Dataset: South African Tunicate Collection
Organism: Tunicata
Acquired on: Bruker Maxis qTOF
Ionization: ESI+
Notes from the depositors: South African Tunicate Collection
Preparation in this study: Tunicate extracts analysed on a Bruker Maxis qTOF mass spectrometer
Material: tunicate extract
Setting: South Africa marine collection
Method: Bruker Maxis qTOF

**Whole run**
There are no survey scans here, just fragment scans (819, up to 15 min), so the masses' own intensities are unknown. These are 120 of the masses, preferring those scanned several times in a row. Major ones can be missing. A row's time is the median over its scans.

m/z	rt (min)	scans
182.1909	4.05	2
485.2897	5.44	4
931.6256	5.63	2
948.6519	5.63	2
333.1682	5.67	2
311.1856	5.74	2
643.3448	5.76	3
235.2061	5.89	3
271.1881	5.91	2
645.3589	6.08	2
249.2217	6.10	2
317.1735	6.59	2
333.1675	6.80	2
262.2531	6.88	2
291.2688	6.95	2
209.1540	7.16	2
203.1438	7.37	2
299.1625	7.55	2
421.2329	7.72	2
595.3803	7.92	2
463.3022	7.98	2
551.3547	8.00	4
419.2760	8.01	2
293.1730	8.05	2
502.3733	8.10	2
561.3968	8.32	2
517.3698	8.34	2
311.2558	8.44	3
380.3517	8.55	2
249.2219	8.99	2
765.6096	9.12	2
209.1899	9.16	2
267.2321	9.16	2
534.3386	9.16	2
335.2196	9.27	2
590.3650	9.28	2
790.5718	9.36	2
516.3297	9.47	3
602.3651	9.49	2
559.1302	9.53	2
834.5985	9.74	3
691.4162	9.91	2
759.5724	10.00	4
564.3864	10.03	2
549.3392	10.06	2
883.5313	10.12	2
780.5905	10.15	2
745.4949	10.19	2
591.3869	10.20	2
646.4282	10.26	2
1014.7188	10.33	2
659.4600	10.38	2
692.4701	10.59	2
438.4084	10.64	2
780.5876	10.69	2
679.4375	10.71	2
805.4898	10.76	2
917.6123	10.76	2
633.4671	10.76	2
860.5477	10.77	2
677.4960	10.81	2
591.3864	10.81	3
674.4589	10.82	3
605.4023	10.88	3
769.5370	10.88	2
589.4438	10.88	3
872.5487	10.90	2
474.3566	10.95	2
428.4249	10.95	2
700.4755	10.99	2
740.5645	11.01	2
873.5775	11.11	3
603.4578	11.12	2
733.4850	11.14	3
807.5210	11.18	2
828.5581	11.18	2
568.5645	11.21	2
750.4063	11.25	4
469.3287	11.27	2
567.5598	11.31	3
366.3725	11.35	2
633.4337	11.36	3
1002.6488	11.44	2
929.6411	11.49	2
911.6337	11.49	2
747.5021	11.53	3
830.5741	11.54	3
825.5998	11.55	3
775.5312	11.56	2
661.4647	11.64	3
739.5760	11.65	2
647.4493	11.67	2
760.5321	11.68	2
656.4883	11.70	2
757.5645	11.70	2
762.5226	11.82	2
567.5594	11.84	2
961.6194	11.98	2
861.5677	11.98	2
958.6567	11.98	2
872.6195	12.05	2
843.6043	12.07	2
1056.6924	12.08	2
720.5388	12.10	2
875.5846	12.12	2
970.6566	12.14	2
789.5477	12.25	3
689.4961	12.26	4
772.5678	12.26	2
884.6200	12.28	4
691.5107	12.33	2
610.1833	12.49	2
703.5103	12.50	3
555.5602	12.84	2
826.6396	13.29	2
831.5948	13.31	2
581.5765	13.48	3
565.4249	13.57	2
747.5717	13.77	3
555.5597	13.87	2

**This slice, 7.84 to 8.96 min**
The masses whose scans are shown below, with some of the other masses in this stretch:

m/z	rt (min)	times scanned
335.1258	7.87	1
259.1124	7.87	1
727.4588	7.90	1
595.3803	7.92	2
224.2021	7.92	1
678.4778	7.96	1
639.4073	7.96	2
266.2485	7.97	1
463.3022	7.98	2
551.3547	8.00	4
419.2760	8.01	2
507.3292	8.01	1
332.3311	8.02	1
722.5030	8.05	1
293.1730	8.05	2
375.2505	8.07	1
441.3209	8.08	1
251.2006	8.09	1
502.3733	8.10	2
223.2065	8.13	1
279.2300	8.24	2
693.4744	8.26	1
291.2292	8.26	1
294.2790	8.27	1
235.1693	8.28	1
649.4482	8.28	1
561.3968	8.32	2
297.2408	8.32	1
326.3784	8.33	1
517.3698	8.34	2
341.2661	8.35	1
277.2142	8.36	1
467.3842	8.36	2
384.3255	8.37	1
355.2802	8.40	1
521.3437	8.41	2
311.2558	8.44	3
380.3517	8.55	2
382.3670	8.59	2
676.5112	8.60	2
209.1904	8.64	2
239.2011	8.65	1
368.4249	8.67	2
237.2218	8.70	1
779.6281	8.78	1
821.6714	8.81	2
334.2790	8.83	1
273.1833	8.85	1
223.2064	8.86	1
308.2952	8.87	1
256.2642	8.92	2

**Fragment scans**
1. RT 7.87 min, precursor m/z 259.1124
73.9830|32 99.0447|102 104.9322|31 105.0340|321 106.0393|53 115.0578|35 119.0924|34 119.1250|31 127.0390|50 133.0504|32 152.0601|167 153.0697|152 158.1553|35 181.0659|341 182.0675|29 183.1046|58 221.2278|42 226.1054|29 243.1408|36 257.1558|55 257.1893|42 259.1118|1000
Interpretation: Losses from the precursor: C6H6 to 181.0659. No confident formula. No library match.

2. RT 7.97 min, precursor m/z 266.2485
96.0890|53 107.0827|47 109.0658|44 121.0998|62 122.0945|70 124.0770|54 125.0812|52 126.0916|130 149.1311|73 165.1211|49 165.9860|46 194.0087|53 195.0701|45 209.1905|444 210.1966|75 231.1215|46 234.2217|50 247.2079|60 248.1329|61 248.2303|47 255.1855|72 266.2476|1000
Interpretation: Best ion formula, uncertain: C17H32NO+.

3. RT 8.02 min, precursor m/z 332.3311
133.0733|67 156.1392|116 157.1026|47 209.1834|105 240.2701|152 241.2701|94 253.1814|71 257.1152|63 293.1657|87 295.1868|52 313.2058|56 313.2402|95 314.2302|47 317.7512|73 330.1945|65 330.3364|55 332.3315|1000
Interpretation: Tentatively Benzyl-dimethyl-tetradecylammonium, CCCCCCCCCCCCCC[N+](C)(C)Cc1ccccc1 or a related isomer (C23H42N, [M]+).

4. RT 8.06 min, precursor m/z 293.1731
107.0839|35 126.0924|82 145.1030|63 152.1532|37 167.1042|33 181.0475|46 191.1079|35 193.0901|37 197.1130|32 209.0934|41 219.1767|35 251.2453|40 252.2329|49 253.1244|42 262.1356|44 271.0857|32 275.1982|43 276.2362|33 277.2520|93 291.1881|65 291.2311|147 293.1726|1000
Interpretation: Best ion formula, uncertain: C17H25O4+. This scan alone may not settle the call.

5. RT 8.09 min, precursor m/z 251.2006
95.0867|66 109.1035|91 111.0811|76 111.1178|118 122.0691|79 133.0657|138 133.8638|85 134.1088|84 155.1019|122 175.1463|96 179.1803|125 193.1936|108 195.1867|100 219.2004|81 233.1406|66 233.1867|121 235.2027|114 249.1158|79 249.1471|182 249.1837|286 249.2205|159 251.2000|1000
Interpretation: Best ion formula, uncertain: C16H27O2+.

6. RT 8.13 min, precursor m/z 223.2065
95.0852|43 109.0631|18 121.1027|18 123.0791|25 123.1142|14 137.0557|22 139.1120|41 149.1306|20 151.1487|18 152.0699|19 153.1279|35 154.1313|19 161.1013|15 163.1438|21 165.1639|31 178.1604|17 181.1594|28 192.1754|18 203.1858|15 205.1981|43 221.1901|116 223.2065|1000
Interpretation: The ion is C15H27O+.

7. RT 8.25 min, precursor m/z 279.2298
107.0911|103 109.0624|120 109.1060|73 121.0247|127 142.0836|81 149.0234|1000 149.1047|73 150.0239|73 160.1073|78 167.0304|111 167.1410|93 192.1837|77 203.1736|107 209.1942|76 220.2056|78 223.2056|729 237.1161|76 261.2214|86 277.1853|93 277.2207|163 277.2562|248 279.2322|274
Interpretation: Best ion formula, uncertain: C18H31O2+. This scan alone may not settle the call. Some main peaks are unassigned, so the spectrum may be mixed.

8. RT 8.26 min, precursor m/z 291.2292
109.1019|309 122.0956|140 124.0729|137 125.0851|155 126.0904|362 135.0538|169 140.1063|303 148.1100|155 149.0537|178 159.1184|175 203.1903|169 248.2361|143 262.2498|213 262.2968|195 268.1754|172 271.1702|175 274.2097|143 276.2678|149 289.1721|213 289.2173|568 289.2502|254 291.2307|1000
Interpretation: Low-mass fragments fit 109.1019 C8H13+. No confident formula. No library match.

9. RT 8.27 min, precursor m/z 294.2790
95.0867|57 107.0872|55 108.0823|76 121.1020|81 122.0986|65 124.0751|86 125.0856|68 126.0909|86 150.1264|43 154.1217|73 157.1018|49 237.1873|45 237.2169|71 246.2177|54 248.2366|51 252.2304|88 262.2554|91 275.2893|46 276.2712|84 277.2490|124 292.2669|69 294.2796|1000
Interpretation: Best ion formula, uncertain: C19H36NO+.

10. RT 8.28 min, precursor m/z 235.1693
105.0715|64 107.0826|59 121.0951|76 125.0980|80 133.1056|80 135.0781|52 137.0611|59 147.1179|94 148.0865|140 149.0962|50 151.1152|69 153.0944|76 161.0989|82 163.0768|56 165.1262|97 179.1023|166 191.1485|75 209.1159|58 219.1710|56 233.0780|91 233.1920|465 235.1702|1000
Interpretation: Best ion formula, uncertain: C15H23O2+.

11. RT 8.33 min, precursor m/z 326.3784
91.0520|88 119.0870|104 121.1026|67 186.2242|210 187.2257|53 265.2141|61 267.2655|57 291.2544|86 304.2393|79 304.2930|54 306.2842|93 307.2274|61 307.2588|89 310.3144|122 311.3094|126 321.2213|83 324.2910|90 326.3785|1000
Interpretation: Best ion formula, uncertain: C22H48N+.

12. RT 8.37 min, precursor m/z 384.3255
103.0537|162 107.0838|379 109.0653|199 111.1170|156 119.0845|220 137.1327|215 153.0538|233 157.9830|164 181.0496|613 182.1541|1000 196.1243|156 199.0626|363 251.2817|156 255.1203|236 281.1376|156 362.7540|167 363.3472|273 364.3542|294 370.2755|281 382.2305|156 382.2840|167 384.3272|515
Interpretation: Low-mass fragments fit 137.1327 C10H17+, 111.1170 C8H15+. No confident formula. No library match.

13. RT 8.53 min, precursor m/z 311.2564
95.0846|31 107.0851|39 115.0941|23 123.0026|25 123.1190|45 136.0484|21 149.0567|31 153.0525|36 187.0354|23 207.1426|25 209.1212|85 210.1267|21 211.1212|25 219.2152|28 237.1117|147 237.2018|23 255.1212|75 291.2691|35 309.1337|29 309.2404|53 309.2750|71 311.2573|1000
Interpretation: Best ion formula, uncertain: C19H35O3+. The call may need more than this one scan.

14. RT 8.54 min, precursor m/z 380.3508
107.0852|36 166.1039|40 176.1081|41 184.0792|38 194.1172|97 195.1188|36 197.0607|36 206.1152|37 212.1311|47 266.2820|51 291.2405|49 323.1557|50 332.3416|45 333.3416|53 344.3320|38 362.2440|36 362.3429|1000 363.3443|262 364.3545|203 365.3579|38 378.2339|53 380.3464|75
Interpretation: Best ion formula, uncertain: C24H46NO2+.
Peak assignments: 362.3429 = C24H44NO+ (H2O lost)

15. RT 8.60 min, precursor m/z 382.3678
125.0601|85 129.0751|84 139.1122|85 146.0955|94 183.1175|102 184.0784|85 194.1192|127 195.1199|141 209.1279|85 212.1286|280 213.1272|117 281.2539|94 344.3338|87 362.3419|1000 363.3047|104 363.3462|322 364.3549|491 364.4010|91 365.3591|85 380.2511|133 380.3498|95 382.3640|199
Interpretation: Best ion formula, uncertain: C24H48NO2+.

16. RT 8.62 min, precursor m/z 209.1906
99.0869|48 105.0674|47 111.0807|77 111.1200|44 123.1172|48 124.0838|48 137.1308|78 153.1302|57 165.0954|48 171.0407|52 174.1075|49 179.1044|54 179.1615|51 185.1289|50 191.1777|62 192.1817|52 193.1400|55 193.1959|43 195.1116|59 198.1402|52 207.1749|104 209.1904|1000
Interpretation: Best ion formula, uncertain: C14H25O+.

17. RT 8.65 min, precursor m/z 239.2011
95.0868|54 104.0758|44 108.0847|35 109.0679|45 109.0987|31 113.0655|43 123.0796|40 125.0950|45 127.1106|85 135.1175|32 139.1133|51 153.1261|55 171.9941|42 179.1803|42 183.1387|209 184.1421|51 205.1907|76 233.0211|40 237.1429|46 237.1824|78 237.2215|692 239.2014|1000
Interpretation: Best ion formula, uncertain: C15H27O2+.

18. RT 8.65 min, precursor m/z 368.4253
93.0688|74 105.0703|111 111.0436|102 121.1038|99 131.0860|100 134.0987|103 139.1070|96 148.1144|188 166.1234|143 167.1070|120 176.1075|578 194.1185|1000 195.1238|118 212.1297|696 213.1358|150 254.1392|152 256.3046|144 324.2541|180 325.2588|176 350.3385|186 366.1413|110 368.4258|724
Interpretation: Best ion formula, uncertain: C25H54N+. Some main peaks are unassigned, so the spectrum may be mixed.

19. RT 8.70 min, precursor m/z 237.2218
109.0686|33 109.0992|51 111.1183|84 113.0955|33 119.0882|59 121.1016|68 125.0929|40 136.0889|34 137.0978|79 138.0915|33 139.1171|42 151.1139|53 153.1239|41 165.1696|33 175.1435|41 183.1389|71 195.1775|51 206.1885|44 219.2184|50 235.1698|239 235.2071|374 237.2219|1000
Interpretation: Best ion formula, uncertain: C16H29O+.

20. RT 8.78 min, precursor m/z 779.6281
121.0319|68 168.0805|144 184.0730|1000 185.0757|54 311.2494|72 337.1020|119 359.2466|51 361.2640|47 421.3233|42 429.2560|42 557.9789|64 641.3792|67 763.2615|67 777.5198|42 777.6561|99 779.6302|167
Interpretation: Best ion formula, uncertain: C42H88N2O8P+.
Peak assignments: 168.0805 = C12H10N+; 184.0730 = C5H15NO4P+; 779.6302 = C42H88N2O8P+ (precursor)

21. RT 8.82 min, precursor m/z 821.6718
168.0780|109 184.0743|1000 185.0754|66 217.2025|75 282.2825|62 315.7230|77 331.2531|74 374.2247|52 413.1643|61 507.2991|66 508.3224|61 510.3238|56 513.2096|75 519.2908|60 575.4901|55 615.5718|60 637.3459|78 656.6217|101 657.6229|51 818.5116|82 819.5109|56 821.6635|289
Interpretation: A weak lead: PC 37:0, C45H90NO8P, [M+NH4]+.
Peak assignments: 168.0780 = C5H15NO3P+; 184.0743 = C5H15NO4P+; 510.3238 = C24H49NO8P+

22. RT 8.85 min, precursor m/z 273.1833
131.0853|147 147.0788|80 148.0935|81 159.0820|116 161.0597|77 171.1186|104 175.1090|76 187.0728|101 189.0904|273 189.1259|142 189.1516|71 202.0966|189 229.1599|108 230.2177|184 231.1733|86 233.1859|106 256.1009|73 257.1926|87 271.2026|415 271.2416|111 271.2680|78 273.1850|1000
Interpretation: Best ion formula, uncertain: C18H25O2+. The call may need more than this one scan.

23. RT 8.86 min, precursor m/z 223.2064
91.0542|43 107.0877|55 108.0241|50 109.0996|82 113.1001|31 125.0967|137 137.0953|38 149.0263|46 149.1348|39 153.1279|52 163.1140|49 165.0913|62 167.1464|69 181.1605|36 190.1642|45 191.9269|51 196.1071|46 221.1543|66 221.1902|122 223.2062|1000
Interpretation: Likely formula C15H26O ([M+H]+, ion C15H27O+).

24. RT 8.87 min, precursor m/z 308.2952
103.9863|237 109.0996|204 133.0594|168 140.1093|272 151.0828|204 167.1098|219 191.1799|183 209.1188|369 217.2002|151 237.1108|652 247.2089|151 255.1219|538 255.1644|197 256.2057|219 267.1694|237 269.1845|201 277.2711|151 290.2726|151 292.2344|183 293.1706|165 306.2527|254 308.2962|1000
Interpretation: Best ion formula, uncertain: C20H38NO+. This scan alone may not settle the call. Some main peaks are unassigned, so the spectrum may be mixed.

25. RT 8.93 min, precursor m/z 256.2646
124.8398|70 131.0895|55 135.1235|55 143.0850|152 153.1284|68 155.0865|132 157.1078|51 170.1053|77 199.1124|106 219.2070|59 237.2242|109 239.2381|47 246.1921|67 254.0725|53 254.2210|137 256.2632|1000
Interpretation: Best ion formula, uncertain: C16H34NO+. This scan alone may not settle the call.

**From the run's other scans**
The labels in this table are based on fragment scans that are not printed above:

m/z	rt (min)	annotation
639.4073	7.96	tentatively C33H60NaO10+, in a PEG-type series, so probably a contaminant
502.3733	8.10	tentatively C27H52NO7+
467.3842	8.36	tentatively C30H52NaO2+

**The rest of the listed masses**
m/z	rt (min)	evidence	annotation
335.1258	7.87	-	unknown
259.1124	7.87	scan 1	unknown
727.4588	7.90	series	probably an ethoxylated polymer, in a series 44.026 Da apart in neutral mass
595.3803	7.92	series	probably an ethoxylated polymer, in a series 44.026 Da apart in neutral mass
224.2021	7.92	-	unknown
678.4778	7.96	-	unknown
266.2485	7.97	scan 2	tentatively C17H32NO+
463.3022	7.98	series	probably an ethoxylated polymer, in a series 44.026 Da apart in neutral mass
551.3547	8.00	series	probably an ethoxylated polymer, in a series 44.026 Da apart in neutral mass
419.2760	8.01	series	probably an ethoxylated polymer, in a series 44.026 Da apart in neutral mass
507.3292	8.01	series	probably an ethoxylated polymer, in a series 44.026 Da apart in neutral mass
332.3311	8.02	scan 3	tentatively Benzyl-dimethyl-tetradecylammonium or an isomer, C23H42N [M]+, usually a lab contaminant
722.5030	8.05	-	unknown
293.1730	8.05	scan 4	tentatively C17H25O4+
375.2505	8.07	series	probably an ethoxylated polymer, in a series 44.026 Da apart in neutral mass
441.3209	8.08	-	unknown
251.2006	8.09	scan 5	tentatively C16H27O2+
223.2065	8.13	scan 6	probably C15H27O+
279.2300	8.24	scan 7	tentatively C18H31O2+ (the spectrum may be mixed)
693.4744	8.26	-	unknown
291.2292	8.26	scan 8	unknown
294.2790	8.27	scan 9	tentatively C19H36NO+
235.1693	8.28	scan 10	tentatively C15H23O2+
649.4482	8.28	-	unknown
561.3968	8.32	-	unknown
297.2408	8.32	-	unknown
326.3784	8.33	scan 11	tentatively C22H48N+
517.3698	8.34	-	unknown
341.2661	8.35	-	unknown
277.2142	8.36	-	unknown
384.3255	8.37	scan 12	unknown
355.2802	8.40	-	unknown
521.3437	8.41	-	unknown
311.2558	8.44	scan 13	tentatively C19H35O3+
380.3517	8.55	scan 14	tentatively C24H46NO2+
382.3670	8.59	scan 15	tentatively C24H48NO2+
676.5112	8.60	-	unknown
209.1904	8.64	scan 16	tentatively C14H25O+
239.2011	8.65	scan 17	tentatively C15H27O2+
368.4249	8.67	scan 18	tentatively C25H54N+ (the spectrum may be mixed)
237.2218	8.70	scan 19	tentatively C16H29O+
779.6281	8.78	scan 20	tentatively C42H88N2O8P+
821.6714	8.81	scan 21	tentatively PC 37:0, C45H90NO8P [M+NH4]+
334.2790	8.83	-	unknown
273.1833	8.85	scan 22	tentatively C18H25O2+
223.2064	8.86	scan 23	probably C15H26O [M+H]+
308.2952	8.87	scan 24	tentatively C20H38NO+ (the spectrum may be mixed)
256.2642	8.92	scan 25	tentatively C16H34NO+